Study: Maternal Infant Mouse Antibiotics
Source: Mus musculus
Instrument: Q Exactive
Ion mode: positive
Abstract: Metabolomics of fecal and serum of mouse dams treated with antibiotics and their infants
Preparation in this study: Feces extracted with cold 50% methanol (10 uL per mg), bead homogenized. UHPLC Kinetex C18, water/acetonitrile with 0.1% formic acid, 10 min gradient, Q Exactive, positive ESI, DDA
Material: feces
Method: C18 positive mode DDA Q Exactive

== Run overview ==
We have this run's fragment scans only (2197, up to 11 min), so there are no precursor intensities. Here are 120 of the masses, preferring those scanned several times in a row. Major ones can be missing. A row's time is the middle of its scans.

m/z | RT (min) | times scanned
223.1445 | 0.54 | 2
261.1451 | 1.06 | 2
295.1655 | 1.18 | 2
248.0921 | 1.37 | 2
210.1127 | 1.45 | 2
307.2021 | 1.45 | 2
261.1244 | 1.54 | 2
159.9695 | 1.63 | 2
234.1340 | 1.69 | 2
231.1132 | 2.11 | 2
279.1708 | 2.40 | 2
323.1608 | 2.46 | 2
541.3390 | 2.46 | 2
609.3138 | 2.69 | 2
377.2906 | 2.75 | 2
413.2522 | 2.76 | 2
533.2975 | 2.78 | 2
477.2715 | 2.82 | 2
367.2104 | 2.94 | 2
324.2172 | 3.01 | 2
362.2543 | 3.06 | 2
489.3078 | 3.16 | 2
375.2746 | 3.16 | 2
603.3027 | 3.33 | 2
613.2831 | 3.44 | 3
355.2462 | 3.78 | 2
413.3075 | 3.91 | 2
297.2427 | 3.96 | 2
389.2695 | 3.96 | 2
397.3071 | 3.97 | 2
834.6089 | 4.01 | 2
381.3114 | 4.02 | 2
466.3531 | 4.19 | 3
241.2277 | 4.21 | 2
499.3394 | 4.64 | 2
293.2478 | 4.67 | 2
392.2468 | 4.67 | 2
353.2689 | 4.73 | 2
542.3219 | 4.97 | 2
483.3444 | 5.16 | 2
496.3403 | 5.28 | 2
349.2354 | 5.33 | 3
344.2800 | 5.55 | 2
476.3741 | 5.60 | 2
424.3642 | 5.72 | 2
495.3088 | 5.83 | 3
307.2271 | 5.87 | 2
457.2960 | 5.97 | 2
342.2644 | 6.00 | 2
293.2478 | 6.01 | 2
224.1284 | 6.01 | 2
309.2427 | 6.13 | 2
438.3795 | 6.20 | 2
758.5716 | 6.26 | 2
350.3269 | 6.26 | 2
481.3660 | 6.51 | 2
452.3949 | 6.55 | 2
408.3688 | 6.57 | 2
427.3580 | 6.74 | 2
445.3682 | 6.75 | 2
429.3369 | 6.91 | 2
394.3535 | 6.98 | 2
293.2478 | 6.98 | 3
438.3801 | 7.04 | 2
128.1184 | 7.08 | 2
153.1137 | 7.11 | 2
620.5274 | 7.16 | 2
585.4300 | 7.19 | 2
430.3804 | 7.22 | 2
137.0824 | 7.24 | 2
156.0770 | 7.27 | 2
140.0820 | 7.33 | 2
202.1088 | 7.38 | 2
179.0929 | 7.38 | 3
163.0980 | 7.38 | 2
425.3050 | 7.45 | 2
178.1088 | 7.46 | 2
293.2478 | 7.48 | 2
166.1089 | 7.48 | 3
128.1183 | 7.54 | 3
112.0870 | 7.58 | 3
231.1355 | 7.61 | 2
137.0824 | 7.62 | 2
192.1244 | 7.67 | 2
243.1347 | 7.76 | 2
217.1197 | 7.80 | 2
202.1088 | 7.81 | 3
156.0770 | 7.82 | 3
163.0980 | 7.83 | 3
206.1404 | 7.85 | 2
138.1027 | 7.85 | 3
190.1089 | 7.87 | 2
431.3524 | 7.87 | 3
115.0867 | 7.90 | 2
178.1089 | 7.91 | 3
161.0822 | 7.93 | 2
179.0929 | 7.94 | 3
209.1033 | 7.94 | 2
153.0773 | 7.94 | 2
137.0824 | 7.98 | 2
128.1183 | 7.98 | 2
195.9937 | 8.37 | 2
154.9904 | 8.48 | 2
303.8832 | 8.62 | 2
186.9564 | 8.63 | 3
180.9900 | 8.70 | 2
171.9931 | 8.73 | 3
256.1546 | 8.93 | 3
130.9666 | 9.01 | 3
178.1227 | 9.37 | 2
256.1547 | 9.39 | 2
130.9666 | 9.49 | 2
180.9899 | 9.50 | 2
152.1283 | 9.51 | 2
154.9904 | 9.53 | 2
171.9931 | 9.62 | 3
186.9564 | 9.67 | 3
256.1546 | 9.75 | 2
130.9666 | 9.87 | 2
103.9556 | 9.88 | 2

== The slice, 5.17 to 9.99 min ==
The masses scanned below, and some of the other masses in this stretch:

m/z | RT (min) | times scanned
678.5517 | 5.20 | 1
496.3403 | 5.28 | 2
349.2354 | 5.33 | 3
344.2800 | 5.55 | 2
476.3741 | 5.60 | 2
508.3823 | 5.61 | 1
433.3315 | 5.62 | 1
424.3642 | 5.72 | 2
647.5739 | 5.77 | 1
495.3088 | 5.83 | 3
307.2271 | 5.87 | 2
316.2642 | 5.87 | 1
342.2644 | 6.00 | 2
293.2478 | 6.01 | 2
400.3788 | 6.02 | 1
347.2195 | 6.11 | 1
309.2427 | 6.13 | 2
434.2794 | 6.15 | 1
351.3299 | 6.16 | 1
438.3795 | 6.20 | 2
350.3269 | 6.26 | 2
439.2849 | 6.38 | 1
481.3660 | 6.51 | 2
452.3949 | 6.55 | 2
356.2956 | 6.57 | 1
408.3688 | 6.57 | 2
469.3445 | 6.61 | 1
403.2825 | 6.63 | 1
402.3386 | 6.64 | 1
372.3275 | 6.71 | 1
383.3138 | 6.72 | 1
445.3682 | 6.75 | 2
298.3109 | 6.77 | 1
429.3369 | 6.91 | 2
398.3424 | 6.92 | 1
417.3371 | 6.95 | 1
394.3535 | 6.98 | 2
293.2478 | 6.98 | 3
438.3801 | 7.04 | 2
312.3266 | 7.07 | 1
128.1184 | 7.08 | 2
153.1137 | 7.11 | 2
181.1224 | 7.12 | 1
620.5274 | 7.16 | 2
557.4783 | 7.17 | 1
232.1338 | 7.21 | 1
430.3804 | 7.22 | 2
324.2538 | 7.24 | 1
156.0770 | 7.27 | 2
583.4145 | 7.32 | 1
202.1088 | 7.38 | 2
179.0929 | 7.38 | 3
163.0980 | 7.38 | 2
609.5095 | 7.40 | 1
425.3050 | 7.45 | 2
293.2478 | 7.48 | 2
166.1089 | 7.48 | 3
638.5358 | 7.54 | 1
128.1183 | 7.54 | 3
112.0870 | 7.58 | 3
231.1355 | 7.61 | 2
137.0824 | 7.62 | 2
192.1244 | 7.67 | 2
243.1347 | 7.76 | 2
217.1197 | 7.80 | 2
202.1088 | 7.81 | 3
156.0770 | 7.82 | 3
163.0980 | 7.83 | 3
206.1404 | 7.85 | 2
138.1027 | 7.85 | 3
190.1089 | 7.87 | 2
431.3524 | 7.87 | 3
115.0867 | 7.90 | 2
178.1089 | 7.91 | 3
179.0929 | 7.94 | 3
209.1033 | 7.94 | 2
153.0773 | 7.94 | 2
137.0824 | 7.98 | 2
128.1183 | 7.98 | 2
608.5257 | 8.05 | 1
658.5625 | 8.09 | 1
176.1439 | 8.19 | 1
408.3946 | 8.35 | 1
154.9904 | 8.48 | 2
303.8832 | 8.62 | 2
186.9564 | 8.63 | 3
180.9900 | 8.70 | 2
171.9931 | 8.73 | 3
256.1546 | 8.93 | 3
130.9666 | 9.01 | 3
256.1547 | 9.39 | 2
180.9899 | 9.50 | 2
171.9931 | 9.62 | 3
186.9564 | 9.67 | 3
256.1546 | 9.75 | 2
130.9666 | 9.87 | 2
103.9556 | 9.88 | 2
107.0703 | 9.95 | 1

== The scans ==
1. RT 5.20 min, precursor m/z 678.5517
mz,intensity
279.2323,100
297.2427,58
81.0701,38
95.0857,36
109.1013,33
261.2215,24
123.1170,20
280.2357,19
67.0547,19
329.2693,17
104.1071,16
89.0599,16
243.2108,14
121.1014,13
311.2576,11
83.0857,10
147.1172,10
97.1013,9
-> Likely formula C37H72O9 ([M+NH4]+, ion C37H76NO9+). Estimated probability 0.86. Likely class: Fatty Acyls.
Peaks:
  67.0547: C5H7+
  81.0701: C6H9+
  83.0857: C6H11+
  95.0857: C7H11+
  97.1013: C7H13+
  109.1013: C8H13+
  123.1170: C9H15+
  147.1172: C11H15+
  243.2108: C18H27+
  261.2215: C18H29O+
  279.2323: C18H31O2+
  297.2427: C18H33O3+
  311.2576: C19H35O3+
  329.2693: C19H37O4+

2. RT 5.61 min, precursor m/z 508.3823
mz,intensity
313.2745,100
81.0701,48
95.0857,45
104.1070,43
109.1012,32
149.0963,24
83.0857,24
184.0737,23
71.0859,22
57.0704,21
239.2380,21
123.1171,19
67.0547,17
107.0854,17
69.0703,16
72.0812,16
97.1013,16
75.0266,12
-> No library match. Formula candidates: C30H54NO3S+ 0.80. Top candidate: [M+H]+ of C30H53NO3S. If C30H54NO3S+: fragment formulas: 313.2745 C19H37O3+, 239.2380 C16H31O+, 149.0963 C10H13O+, 123.1171 C9H15+, 109.1012 C8H13+, 107.0854 C8H11+, 104.1070 C5H14NO+, 97.1013 C7H13+, 95.0857 C7H11+, 83.0857 C6H11+, 81.0701 C6H9+, 75.0266 C3H7S+, 72.0812 C4H10N+, 71.0859 C5H11+, 69.0703 C5H9+, 67.0547 C5H7+, 57.0704 C4H9+.

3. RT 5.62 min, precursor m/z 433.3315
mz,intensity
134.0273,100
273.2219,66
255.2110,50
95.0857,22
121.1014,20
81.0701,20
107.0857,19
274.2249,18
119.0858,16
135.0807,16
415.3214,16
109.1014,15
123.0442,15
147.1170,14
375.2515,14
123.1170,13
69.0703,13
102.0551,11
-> Likely formula C27H44O4 ([M+H]+, ion C27H45O4+). Estimated probability 0.97.
Peaks:
  69.0703: C5H9+
  81.0701: C6H9+
  95.0857: C7H11+
  107.0857: C8H11+
  109.1014: C8H13+
  119.0858: C9H11+
  123.0442: C7H7O2+
  123.1170: C9H15+
  135.0807: C9H11O+
  147.1170: C11H15+
  255.2110: C19H27+
  273.2219: C19H29O+
  415.3214: C27H43O3+ (H2O lost)
Structure candidates for C27H44O4 [M+H]+, most likely first:
  CC1COC(C2(O)OC3CC4C5CCC6CC(O)CCC6(C)C5CCC4(C)C3C2C)C1: 0.06
  Barbourgenin, CC1C2C(CC3C4CCC5CC(O)CCC5(C)C4CCC32C)OC12CCC(CO)CO2: 0.03
  CC1COC2(OC3CC4C5CCC6CC(O)CCC6(C)C5CCC4(C)C3C2C)C(O)C1: 0.03
  something else: 0.88

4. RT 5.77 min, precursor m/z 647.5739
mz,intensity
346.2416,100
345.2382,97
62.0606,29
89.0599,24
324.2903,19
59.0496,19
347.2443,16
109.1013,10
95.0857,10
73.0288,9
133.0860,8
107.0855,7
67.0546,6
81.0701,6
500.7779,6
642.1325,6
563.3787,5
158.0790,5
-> Tentative composition C40H75N2O4+.

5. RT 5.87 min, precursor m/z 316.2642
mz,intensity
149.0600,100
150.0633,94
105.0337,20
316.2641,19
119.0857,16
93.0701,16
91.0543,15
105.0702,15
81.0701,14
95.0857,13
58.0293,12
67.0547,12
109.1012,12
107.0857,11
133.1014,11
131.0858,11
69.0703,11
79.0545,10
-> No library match. Formula: undetermined. Fragments with one fitting formula: 133.1014 C10H13+, 131.0858 C10H11+, 119.0857 C9H11+, 109.1012 C8H13+, 107.0857 C8H11+, 105.0702 C8H9+, 95.0857 C7H11+, 93.0701 C7H9+, 91.0543 C7H7+, 81.0701 C6H9+, 79.0545 C6H7+, 69.0703 C5H9+, 67.0547 C5H7+, 58.0293 C2H4NO+.

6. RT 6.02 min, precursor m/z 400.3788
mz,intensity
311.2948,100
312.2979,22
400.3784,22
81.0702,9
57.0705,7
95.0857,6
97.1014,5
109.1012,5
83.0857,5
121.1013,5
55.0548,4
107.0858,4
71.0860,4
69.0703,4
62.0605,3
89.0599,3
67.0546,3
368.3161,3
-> Likely formula C24H50NO3 ([M]+, ion C24H50NO3+). Estimated probability 0.77.
Peaks:
  55.0548: C4H7+
  57.0705: C4H9+
  81.0702: C6H9+
  83.0857: C6H11+
  95.0857: C7H11+
  97.1014: C7H13+
  107.0858: C8H11+
  109.1012: C8H13+
  311.2948: C20H39O2+ (C4H11NO lost)
  400.3784: C24H50NO3+ precursor
Structure candidates for C24H50NO3 [M]+, most likely first:
  2-hydroxyethyl-dimethyl-(2-octadecanoyloxyethyl)azanium, CCCCCCCCCCCCCCCCCC(=O)OCC[N+](C)(C)CCO: 0.46
  something else: 0.54

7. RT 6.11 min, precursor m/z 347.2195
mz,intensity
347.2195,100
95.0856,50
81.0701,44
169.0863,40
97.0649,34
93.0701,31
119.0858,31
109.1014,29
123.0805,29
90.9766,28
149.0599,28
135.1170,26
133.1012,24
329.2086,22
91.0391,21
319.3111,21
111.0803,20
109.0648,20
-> Likely formula C19H32O4 ([M+Na]+, ion C19H32NaO4+). This scan alone may not settle the call. Estimated probability 0.75.
Peaks:
  81.0701: C6H9+
  91.0391: C3H7O3+
  93.0701: C7H9+
  95.0856: C7H11+
  97.0649: C6H9O+
  109.0648: C7H9O+
  109.1014: C8H13+
  111.0803: C7H11O+
  119.0858: C9H11+
  123.0805: C8H11O+
  133.1012: C10H13+
  135.1170: C10H15+
  149.0599: C9H9O2+
  169.0863: C9H13O3+
  329.2086: C19H30NaO3+ (H2O lost)
  347.2195: C19H32NaO4+ precursor

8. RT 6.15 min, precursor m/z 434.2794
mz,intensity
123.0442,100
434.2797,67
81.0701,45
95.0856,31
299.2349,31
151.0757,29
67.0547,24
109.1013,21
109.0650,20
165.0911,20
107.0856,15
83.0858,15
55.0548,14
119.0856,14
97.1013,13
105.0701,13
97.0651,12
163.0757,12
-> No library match. Formula: undetermined. Fragments with one fitting formula: 151.0757 C9H11O2+, 123.0442 C7H7O2+, 119.0856 C9H11+, 109.1013 C8H13+, 109.0650 C7H9O+, 107.0856 C8H11+, 105.0701 C8H9+, 97.1013 C7H13+, 97.0651 C6H9O+, 95.0856 C7H11+, 83.0858 C6H11+, 81.0701 C6H9+, 67.0547 C5H7+.

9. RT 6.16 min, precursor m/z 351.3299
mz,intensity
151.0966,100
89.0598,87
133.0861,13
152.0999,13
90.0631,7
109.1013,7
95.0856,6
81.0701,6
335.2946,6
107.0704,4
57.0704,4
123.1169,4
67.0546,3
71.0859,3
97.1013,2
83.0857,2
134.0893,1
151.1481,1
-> Tentative composition C19H44NO4+. The selected precursor is its M+1 isotope peak. Estimated probability 0.68.

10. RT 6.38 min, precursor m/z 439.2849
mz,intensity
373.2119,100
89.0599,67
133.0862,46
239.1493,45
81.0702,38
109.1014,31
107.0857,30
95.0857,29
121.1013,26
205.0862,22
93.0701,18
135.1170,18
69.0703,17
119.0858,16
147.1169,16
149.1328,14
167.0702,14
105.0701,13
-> Tentative composition C28H39O4+. The call may need more than this one scan. Estimated probability 0.58.
Peaks:
  69.0703: C5H9+
  81.0702: C6H9+
  93.0701: C7H9+
  95.0857: C7H11+
  105.0701: C8H9+
  107.0857: C8H11+
  109.1014: C8H13+
  119.0858: C9H11+
  135.1170: C10H15+
  147.1169: C11H15+
  149.1328: C11H17+
  167.0702: C9H11O3+
  205.0862: C12H13O3+

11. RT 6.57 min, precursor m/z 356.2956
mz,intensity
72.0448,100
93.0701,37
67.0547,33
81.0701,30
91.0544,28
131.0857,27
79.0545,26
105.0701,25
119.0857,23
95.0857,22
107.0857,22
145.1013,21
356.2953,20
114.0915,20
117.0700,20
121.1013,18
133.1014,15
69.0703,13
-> A weak lead: FA 22:6 amide of dimethylamine, C24H37NO, [M+H]+. Estimated probability 0.57.
Peaks:
  67.0547: C5H7+
  69.0703: C5H9+
  72.0448: C3H6NO+
  79.0545: C6H7+
  81.0701: C6H9+
  91.0544: C7H7+
  93.0701: C7H9+
  95.0857: C7H11+
  105.0701: C8H9+
  107.0857: C8H11+
  114.0915: C6H12NO+
  117.0700: C9H9+
  119.0857: C9H11+
  131.0857: C10H11+
  133.1014: C10H13+
  145.1013: C11H13+
  356.2953: C24H38NO+ precursor

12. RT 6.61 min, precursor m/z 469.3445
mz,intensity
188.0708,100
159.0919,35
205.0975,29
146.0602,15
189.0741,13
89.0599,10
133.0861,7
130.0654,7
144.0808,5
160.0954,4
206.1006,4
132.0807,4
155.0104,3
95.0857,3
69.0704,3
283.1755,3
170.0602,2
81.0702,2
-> Composition C29H45N2O3+; not identified further. Estimated probability 1.00. Likely class: Carboxylic acids and derivatives.
Peaks:
  130.0654: C9H8N+
  144.0808: C10H10N+
  146.0602: C9H8NO+
  159.0919: C10H11N2+
  188.0708: C11H10NO2+
  205.0975: C11H13N2O2+

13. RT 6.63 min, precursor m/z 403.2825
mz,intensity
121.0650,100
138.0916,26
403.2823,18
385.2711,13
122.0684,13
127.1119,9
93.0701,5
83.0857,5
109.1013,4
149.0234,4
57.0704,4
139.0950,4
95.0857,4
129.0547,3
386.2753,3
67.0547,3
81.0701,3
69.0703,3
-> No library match. Formula candidates: C23H40NaO4+ 0.18. Mass differences fit H2O to 385.2711. Fragments with one fitting formula: 138.0916 C8H12NO+, 127.1119 C8H15O+, 121.0650 C8H9O+, 93.0701 C7H9+.

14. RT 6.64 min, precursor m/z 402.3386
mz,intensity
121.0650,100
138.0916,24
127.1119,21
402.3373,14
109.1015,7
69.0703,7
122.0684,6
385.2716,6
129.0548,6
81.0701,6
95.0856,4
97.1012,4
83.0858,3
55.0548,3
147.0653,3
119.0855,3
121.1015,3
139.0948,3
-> Likely formula C26H43NO2 ([M+H]+, ion C26H44NO2+). Estimated probability 0.89. Likely class: Phenols.
Peaks:
  69.0703: C5H9+
  81.0701: C6H9+
  95.0856: C7H11+
  109.1015: C8H13+
  121.0650: C8H9O+
  127.1119: C8H15O+
  138.0916: C8H12NO+
  402.3373: C26H44NO2+ precursor

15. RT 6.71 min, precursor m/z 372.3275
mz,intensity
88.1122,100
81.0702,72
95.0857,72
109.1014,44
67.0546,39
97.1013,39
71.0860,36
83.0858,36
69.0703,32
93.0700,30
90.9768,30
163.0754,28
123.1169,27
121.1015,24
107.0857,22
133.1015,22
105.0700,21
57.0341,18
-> Composition C25H42NO+; not identified further. Estimated probability 1.00. Likely class: Fatty Acyls.
Peaks:
  57.0341: C3H5O+
  67.0546: C5H7+
  69.0703: C5H9+
  71.0860: C5H11+
  81.0702: C6H9+
  83.0858: C6H11+
  88.1122: C5H14N+
  93.0700: C7H9+
  95.0857: C7H11+
  97.1013: C7H13+
  105.0700: C8H9+
  107.0857: C8H11+
  109.1014: C8H13+
  123.1169: C9H15+
  133.1015: C10H13+
Structure candidates, most likely first:
  amylamine-C20:5, CCC=CCC=CCC=CCC=CCC=CCCCC(=O)NCCCCC as [M+H]+: 0.07
  CCCCCNC(=O)CCCC=CCC=CCC=CC=CC(O)CCCCC as [M+H-H2O]+ (in silico): 0.06
  something else: 0.87

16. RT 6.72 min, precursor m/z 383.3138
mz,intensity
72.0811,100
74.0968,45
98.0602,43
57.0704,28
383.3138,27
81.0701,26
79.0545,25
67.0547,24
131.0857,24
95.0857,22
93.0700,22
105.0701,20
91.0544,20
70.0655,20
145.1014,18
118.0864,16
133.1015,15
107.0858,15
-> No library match. Formula: undetermined. Fragments with one fitting formula: 145.1014 C11H13+, 133.1015 C10H13+, 131.0857 C10H11+, 118.0864 C5H12NO2+, 107.0858 C8H11+, 105.0701 C8H9+, 98.0602 C5H8NO+, 95.0857 C7H11+, 93.0700 C7H9+, 91.0544 C7H7+, 81.0701 C6H9+, 79.0545 C6H7+, 74.0968 C4H12N+, 72.0811 C4H10N+, 70.0655 C4H8N+, 67.0547 C5H7+, 57.0704 C4H9+.

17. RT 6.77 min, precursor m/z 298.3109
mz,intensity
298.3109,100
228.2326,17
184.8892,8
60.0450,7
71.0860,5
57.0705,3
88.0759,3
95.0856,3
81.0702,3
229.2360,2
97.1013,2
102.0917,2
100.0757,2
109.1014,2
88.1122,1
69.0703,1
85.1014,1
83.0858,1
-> Likely formula C19H39NO ([M+H]+, ion C19H40NO+). Estimated probability 0.97.
Peaks:
  57.0705: C4H9+
  60.0450: C2H6NO+
  69.0703: C5H9+
  71.0860: C5H11+
  81.0702: C6H9+
  83.0858: C6H11+
  85.1014: C6H13+
  88.0759: C4H10NO+
  88.1122: C5H14N+
  95.0856: C7H11+
  97.1013: C7H13+
  100.0757: C5H10NO+
  102.0917: C5H12NO+
  109.1014: C8H13+
  228.2326: C14H30NO+ (C5H10 lost)
  298.3109: C19H40NO+ precursor

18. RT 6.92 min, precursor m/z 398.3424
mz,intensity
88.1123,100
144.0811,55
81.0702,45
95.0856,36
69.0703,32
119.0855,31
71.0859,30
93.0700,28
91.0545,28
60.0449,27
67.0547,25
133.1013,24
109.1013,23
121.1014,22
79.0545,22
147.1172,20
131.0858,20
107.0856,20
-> [M+H]+ of C27H43NO. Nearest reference: *NCCCCC with * = one 22:6 acyl chain; the fit is partial.
Peaks:
  67.0547: C5H7+
  69.0703: C5H9+
  71.0859: C5H11+
  79.0545: C6H7+
  81.0702: C6H9+
  88.1123: C5H14N+
  91.0545: C7H7+
  93.0700: C7H9+
  95.0856: C7H11+
  107.0856: C8H11+
  109.1013: C8H13+
  119.0855: C9H11+
  131.0858: C10H11+
  133.1013: C10H13+
  147.1172: C11H15+

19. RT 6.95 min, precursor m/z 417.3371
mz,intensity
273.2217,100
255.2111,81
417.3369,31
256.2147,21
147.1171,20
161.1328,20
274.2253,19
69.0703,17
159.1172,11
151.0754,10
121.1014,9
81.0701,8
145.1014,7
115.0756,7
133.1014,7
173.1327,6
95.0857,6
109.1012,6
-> [M+H]+ of C27H44O3. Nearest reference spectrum Tigogenin, C12CCC3(C)C(CC4OC5(CCC(C)CO5)C(C)C43)C1CCC1CC(O)CCC12C; the fit is partial, so an isomer is as likely. Belongs to Lipids and lipid-like molecules / Prenol lipids.
Peaks:
  69.0703: C5H9+
  81.0701: C6H9+
  95.0857: C7H11+
  109.1012: C8H13+
  115.0756: C6H11O2+
  133.1014: C10H13+
  145.1014: C11H13+
  147.1171: C11H15+
  159.1172: C12H15+
  161.1328: C12H17+
  173.1327: C13H17+
  255.2111: C19H27+
  273.2217: C19H29O+
  417.3369: C27H45O3+ precursor

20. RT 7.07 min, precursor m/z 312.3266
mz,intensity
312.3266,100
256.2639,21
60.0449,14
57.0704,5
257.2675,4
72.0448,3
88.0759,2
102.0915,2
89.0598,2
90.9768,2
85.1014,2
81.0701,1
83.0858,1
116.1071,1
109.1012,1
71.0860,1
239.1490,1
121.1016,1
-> Likely formula C20H41NO ([M+H]+, ion C20H42NO+). Estimated probability 0.99.
Peaks:
  57.0704: C4H9+
  60.0449: C2H6NO+
  71.0860: C5H11+
  72.0448: C3H6NO+
  81.0701: C6H9+
  83.0858: C6H11+
  85.1014: C6H13+
  88.0759: C4H10NO+
  102.0915: C5H12NO+
  109.1012: C8H13+
  116.1071: C6H14NO+
  256.2639: C16H34NO+ (C4H8 lost)
  312.3266: C20H42NO+ precursor

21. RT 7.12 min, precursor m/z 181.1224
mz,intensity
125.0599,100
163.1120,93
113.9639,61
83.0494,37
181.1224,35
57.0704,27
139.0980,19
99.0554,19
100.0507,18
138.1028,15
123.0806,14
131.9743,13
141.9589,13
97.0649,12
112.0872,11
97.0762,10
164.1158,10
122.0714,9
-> Likely formula C11H16O2 ([M+H]+, ion C11H17O2+). Estimated probability 0.92.
Peaks:
  57.0704: C4H9+
  83.0494: C5H7O+ (C6H10O lost)
  97.0649: C6H9O+ (C5H8O lost)
  123.0806: C8H11O+ (C3H6O lost)
  125.0599: C7H9O2+ (C4H8 lost)
  163.1120: C11H15O+ (H2O lost)
  181.1224: C11H17O2+ precursor
Structure candidates for C11H16O2 [M+H]+, most likely first:
  Dihydroactinidiolide, CC1(C)CCCC2(C)OC(=O)C=C12: 0.11
  2,2-dimethyl-5,6,7,8-tetrahydro-3H-chromen-4-one, CC1(C)CC(=O)C2=C(CCCC2)O1: 0.07
  5,5-dimethyl-4-prop-2-enylcyclohexane-1,3-dione, C=CCC1C(=O)CC(=O)CC1(C)C: 0.05
  2,2-dimethyl-4,5,6,7-tetrahydro-3H-chromen-8-one, CC1(C)CCC2=C(O1)C(=O)CCC2: 0.03
  4-acetyl-3,5,5-trimethylcyclohex-2-en-1-one, CC(=O)C1C(C)=CC(=O)CC1(C)C: 0.03
  something else: 0.71

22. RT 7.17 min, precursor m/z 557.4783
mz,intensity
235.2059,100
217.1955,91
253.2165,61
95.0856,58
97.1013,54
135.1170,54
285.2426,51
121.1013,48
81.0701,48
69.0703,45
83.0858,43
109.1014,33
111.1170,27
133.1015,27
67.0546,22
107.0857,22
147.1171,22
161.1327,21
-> Ion C33H65O6+; neutral C33H64O6, RDBE 2; structure open.
Peaks:
  67.0546: C5H7+
  69.0703: C5H9+
  81.0701: C6H9+
  83.0858: C6H11+
  95.0856: C7H11+
  97.1013: C7H13+
  107.0857: C8H11+
  109.1014: C8H13+
  111.1170: C8H15+
  133.1015: C10H13+
  135.1170: C10H15+
  147.1171: C11H15+
  161.1327: C12H17+
  217.1955: C16H25+
  235.2059: C16H27O+
  253.2165: C16H29O2+
  285.2426: C17H33O3+

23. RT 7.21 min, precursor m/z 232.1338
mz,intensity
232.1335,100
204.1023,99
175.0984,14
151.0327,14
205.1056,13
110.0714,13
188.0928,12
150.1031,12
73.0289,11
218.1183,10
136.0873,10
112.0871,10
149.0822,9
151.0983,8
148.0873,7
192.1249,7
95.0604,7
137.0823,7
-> Tentative composition C14H18NO2+. Estimated probability 0.55.
Peaks:
  73.0289: C3H5O2+
  150.1031: C10H14O+•
  204.1023: C12H14NO2+ (C2H4 lost)
  218.1183: C13H16NO2+ (CH2 lost)
  232.1335: C14H18NO2+ precursor

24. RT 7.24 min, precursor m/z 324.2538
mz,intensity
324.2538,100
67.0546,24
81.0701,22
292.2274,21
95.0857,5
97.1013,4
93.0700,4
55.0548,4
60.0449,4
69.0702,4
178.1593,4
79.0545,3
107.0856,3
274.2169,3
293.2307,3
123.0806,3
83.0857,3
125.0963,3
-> Composition C19H34NO3+; not identified further. Estimated probability 0.99.
Peaks:
  55.0548: C4H7+
  60.0449: C2H6NO+
  67.0546: C5H7+
  69.0702: C5H9+
  79.0545: C6H7+
  81.0701: C6H9+
  83.0857: C6H11+
  93.0700: C7H9+
  95.0857: C7H11+
  97.1013: C7H13+
  107.0856: C8H11+
  123.0806: C8H11O+
  125.0963: C8H13O+
  178.1593: C12H20N+
  274.2169: C18H28NO+
  292.2274: C18H30NO2+ (CH4O lost)
  324.2538: C19H34NO3+ precursor

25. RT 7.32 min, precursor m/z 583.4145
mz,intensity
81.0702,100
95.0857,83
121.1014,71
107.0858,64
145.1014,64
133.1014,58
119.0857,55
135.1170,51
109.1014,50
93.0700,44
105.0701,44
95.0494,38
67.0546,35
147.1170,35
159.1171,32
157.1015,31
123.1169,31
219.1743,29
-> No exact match. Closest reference: Astaxanthin, CC(C=CC=C(C)C=CC1C(C)C(=O)C(=O)CC1(C)C)=CC=CC=C(C)C=CC=C(C)C=CC1C(C)C(=O)C(=O)CC1(C)C ([M+H]+ 597.3938), shifted by -13.9793 (+H2 -O). Likely C40H54O3, observed as [M+H]+. The formula is firmer than the structure.
Peaks:
  67.0546: C5H7+
  81.0702: C6H9+
  93.0700: C7H9+
  95.0494: C6H7O+
  95.0857: C7H11+
  105.0701: C8H9+
  107.0858: C8H11+
  109.1014: C8H13+
  119.0857: C9H11+
  123.1169: C9H15+
  133.1014: C10H13+
  135.1170: C10H15+
  145.1014: C11H13+
  147.1170: C11H15+
  157.1015: C12H13+
  159.1171: C12H15+

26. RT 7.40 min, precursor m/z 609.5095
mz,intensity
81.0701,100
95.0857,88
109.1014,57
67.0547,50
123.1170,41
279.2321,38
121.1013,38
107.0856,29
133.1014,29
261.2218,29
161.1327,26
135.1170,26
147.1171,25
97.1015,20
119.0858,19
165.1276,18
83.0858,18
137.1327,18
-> Tentative composition C37H69O6+. Estimated probability 0.74.
Peaks:
  67.0547: C5H7+
  81.0701: C6H9+
  83.0858: C6H11+
  95.0857: C7H11+
  97.1015: C7H13+
  107.0856: C8H11+
  109.1014: C8H13+
  119.0858: C9H11+
  123.1170: C9H15+
  133.1014: C10H13+
  135.1170: C10H15+
  137.1327: C10H17+
  147.1171: C11H15+
  161.1327: C12H17+
  165.1276: C11H17O+
  261.2218: C18H29O+
  279.2321: C18H31O2+

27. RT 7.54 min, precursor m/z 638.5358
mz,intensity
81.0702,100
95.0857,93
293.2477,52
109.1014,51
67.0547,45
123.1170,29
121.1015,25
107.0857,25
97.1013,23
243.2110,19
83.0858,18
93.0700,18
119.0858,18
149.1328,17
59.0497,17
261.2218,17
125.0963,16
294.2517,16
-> Likely formula C38H68O6 ([M+NH4]+, ion C38H72NO6+). Estimated probability 0.91.
Peaks:
  59.0497: C3H7O+
  67.0547: C5H7+
  81.0702: C6H9+
  83.0858: C6H11+
  93.0700: C7H9+
  95.0857: C7H11+
  97.1013: C7H13+
  107.0857: C8H11+
  109.1014: C8H13+
  119.0858: C9H11+
  123.1170: C9H15+
  125.0963: C8H13O+
  149.1328: C11H17+
  243.2110: C18H27+
  261.2218: C18H29O+
  293.2477: C19H33O2+

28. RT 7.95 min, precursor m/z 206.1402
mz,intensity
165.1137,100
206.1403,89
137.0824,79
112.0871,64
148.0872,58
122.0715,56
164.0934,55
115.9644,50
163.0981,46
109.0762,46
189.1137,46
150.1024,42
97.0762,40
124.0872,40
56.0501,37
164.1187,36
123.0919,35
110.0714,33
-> Tentative composition C10H16N5+. Estimated probability 0.59.
Peaks:
  56.0501: C3H6N+
  97.0762: C5H9N2+
  109.0762: C6H9N2+ (C4H7N3 lost)
  110.0714: C5H8N3+ (C5H8N2 lost)
  112.0871: C5H10N3+ (C5H6N2 lost)
  122.0715: C6H8N3+ (C4H8N2 lost)
  123.0919: C7H11N2+ (C3H5N3 lost)
  124.0872: C6H10N3+ (C4H6N2 lost)
  137.0824: C6H9N4+ (C4H7N lost)
  148.0872: C8H10N3+ (C2H6N2 lost)
  150.1024: C8H12N3+ (C2H4N2 lost)
  163.0981: C8H11N4+ (C2H5N lost)
  164.0934: C7H10N5+ (C3H6 lost)
  164.1187: C9H14N3+ (CH2N2 lost)
  165.1137: C8H13N4+ (C2H3N lost)
  189.1137: C10H13N4+ (NH3 lost)
  206.1403: C10H16N5+ precursor

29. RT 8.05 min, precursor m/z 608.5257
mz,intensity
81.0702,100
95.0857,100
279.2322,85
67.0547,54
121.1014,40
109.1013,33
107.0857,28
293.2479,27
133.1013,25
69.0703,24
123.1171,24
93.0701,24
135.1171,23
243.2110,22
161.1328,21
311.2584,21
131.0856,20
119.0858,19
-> Likely formula C37H66O5 ([M+NH4]+, ion C37H70NO5+). Estimated probability 0.90.
Peaks:
  67.0547: C5H7+
  69.0703: C5H9+
  81.0702: C6H9+
  93.0701: C7H9+
  95.0857: C7H11+
  107.0857: C8H11+
  109.1013: C8H13+
  119.0858: C9H11+
  123.1171: C9H15+
  131.0856: C10H11+
  133.1013: C10H13+
  135.1171: C10H15+
  161.1328: C12H17+
  243.2110: C18H27+
  279.2322: C18H31O2+
  293.2479: C19H33O2+
  311.2584: C19H35O3+

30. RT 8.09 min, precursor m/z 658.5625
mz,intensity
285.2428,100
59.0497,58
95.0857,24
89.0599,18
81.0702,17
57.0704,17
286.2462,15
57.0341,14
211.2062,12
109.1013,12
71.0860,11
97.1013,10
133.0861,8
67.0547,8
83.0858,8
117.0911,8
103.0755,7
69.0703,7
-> Tentative composition C38H76NO7+. Estimated probability 0.78. Likely class: Glycerolipids.
Peaks:
  57.0341: C3H5O+
  57.0704: C4H9+
  59.0497: C3H7O+
  67.0547: C5H7+
  69.0703: C5H9+
  71.0860: C5H11+
  81.0702: C6H9+
  83.0858: C6H11+
  95.0857: C7H11+
  97.1013: C7H13+
  103.0755: C5H11O2+
  109.1013: C8H13+
  117.0911: C6H13O2+
  211.2062: C14H27O+
  285.2428: C17H33O3+

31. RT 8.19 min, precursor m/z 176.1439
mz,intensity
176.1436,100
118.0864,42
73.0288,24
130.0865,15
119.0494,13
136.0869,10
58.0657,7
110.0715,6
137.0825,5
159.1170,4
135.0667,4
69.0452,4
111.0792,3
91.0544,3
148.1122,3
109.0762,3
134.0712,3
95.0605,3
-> Tentative composition C12H18N+. This ion alone may not settle the call.

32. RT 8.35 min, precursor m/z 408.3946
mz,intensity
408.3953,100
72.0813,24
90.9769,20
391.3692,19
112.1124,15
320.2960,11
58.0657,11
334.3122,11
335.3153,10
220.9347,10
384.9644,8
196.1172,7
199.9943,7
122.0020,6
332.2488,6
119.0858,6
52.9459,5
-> Likely the lipid FA 18:2 amide of spermidine (C25H49N3O, [M+H]+).

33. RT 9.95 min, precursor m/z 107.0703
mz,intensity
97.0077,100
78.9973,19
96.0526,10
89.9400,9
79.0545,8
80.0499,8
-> Composition C4H11O3+; not identified further. Much of the strong signal is not assigned to this ion.

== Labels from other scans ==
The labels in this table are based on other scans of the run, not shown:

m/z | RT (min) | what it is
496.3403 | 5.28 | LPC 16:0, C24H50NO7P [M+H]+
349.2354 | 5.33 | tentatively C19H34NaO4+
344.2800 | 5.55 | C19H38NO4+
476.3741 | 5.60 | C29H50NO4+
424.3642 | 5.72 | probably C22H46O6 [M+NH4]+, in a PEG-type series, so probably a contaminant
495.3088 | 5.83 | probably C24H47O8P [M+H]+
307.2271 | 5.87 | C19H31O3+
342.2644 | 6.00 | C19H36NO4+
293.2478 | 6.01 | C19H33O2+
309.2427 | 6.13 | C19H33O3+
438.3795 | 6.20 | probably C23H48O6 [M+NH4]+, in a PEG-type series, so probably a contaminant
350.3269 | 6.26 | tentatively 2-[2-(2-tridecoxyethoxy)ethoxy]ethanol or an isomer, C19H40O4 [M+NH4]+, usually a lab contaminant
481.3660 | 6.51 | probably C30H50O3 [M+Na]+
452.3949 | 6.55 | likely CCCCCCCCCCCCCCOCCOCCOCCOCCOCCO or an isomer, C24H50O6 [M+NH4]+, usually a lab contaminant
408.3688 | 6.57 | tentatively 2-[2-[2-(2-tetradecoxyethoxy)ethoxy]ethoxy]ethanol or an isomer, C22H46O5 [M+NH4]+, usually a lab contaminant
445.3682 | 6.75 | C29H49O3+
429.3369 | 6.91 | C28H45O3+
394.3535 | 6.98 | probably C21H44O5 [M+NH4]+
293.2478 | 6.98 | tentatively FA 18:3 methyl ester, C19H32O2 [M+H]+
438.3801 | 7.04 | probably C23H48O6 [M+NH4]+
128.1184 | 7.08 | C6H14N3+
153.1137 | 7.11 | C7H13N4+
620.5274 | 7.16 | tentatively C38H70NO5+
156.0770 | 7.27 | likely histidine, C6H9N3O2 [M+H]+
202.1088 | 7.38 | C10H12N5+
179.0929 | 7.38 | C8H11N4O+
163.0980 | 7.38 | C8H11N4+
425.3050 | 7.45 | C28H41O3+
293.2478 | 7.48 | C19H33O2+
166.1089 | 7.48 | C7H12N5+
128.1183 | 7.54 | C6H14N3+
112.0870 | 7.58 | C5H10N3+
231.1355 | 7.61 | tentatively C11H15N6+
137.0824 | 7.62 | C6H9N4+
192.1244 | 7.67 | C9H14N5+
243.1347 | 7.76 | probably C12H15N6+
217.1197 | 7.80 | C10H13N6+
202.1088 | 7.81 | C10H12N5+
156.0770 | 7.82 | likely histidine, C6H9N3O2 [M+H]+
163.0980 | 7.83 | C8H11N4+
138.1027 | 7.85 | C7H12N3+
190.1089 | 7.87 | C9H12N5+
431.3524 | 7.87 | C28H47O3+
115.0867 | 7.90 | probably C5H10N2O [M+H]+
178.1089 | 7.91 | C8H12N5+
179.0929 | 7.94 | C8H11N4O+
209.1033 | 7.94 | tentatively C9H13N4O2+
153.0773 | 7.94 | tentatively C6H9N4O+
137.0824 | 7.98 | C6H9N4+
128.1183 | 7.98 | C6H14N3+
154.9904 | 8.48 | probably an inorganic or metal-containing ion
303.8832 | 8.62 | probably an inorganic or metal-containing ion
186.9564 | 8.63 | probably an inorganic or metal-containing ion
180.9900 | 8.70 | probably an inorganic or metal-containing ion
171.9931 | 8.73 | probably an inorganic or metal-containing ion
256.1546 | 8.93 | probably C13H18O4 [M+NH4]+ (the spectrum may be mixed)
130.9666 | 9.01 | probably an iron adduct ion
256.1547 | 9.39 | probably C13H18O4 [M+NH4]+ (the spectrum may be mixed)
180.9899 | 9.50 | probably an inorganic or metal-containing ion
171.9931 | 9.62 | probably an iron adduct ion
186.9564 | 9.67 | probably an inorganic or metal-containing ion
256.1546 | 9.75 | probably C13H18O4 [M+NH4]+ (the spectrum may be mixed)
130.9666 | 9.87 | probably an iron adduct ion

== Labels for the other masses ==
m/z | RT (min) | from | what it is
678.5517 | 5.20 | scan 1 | probably C37H72O9 [M+NH4]+
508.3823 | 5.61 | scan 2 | unassigned
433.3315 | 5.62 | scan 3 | probably C27H44O4 [M+H]+
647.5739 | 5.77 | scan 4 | tentatively C40H75N2O4+
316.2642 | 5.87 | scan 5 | unassigned
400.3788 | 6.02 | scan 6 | probably C24H50NO3 [M]+
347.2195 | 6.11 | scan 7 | probably C19H32O4 [M+Na]+
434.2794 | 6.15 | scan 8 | unassigned
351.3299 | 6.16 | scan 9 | perhaps an isotope peak of C19H44NO4+
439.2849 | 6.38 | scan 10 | tentatively C28H39O4+
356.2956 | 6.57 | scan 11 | tentatively FA 22:6 amide of dimethylamine, C24H37NO [M+H]+
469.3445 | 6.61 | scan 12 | C29H45N2O3+
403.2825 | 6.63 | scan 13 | unassigned
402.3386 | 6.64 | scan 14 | probably C26H43NO2 [M+H]+
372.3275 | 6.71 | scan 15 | C25H42NO+
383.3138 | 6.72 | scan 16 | unassigned
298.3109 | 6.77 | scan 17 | probably C19H39NO [M+H]+
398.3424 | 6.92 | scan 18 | probably C27H43NO [M+H]+
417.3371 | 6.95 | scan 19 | tentatively Tigogenin or an isomer, C27H44O3 [M+H]+
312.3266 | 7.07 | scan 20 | probably C20H41NO [M+H]+
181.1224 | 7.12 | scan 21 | probably C11H16O2 [M+H]+
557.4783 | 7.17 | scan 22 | C33H65O6+
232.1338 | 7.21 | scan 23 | tentatively C14H18NO2+
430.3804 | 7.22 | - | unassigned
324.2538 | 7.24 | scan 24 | C19H34NO3+
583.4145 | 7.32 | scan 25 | probably C40H54O3 [M+H]+
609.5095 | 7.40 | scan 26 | tentatively C37H69O6+
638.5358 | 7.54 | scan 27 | probably C38H68O6 [M+NH4]+
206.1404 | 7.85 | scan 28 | tentatively C10H16N5+
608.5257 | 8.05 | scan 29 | probably C37H66O5 [M+NH4]+
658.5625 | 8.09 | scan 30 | tentatively C38H76NO7+
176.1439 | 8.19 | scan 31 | tentatively C12H18N+
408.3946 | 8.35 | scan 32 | likely FA 18:2 amide of spermidine, C25H49N3O [M+H]+
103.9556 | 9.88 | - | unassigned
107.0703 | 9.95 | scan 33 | probably C4H11O3+ (the spectrum may be mixed)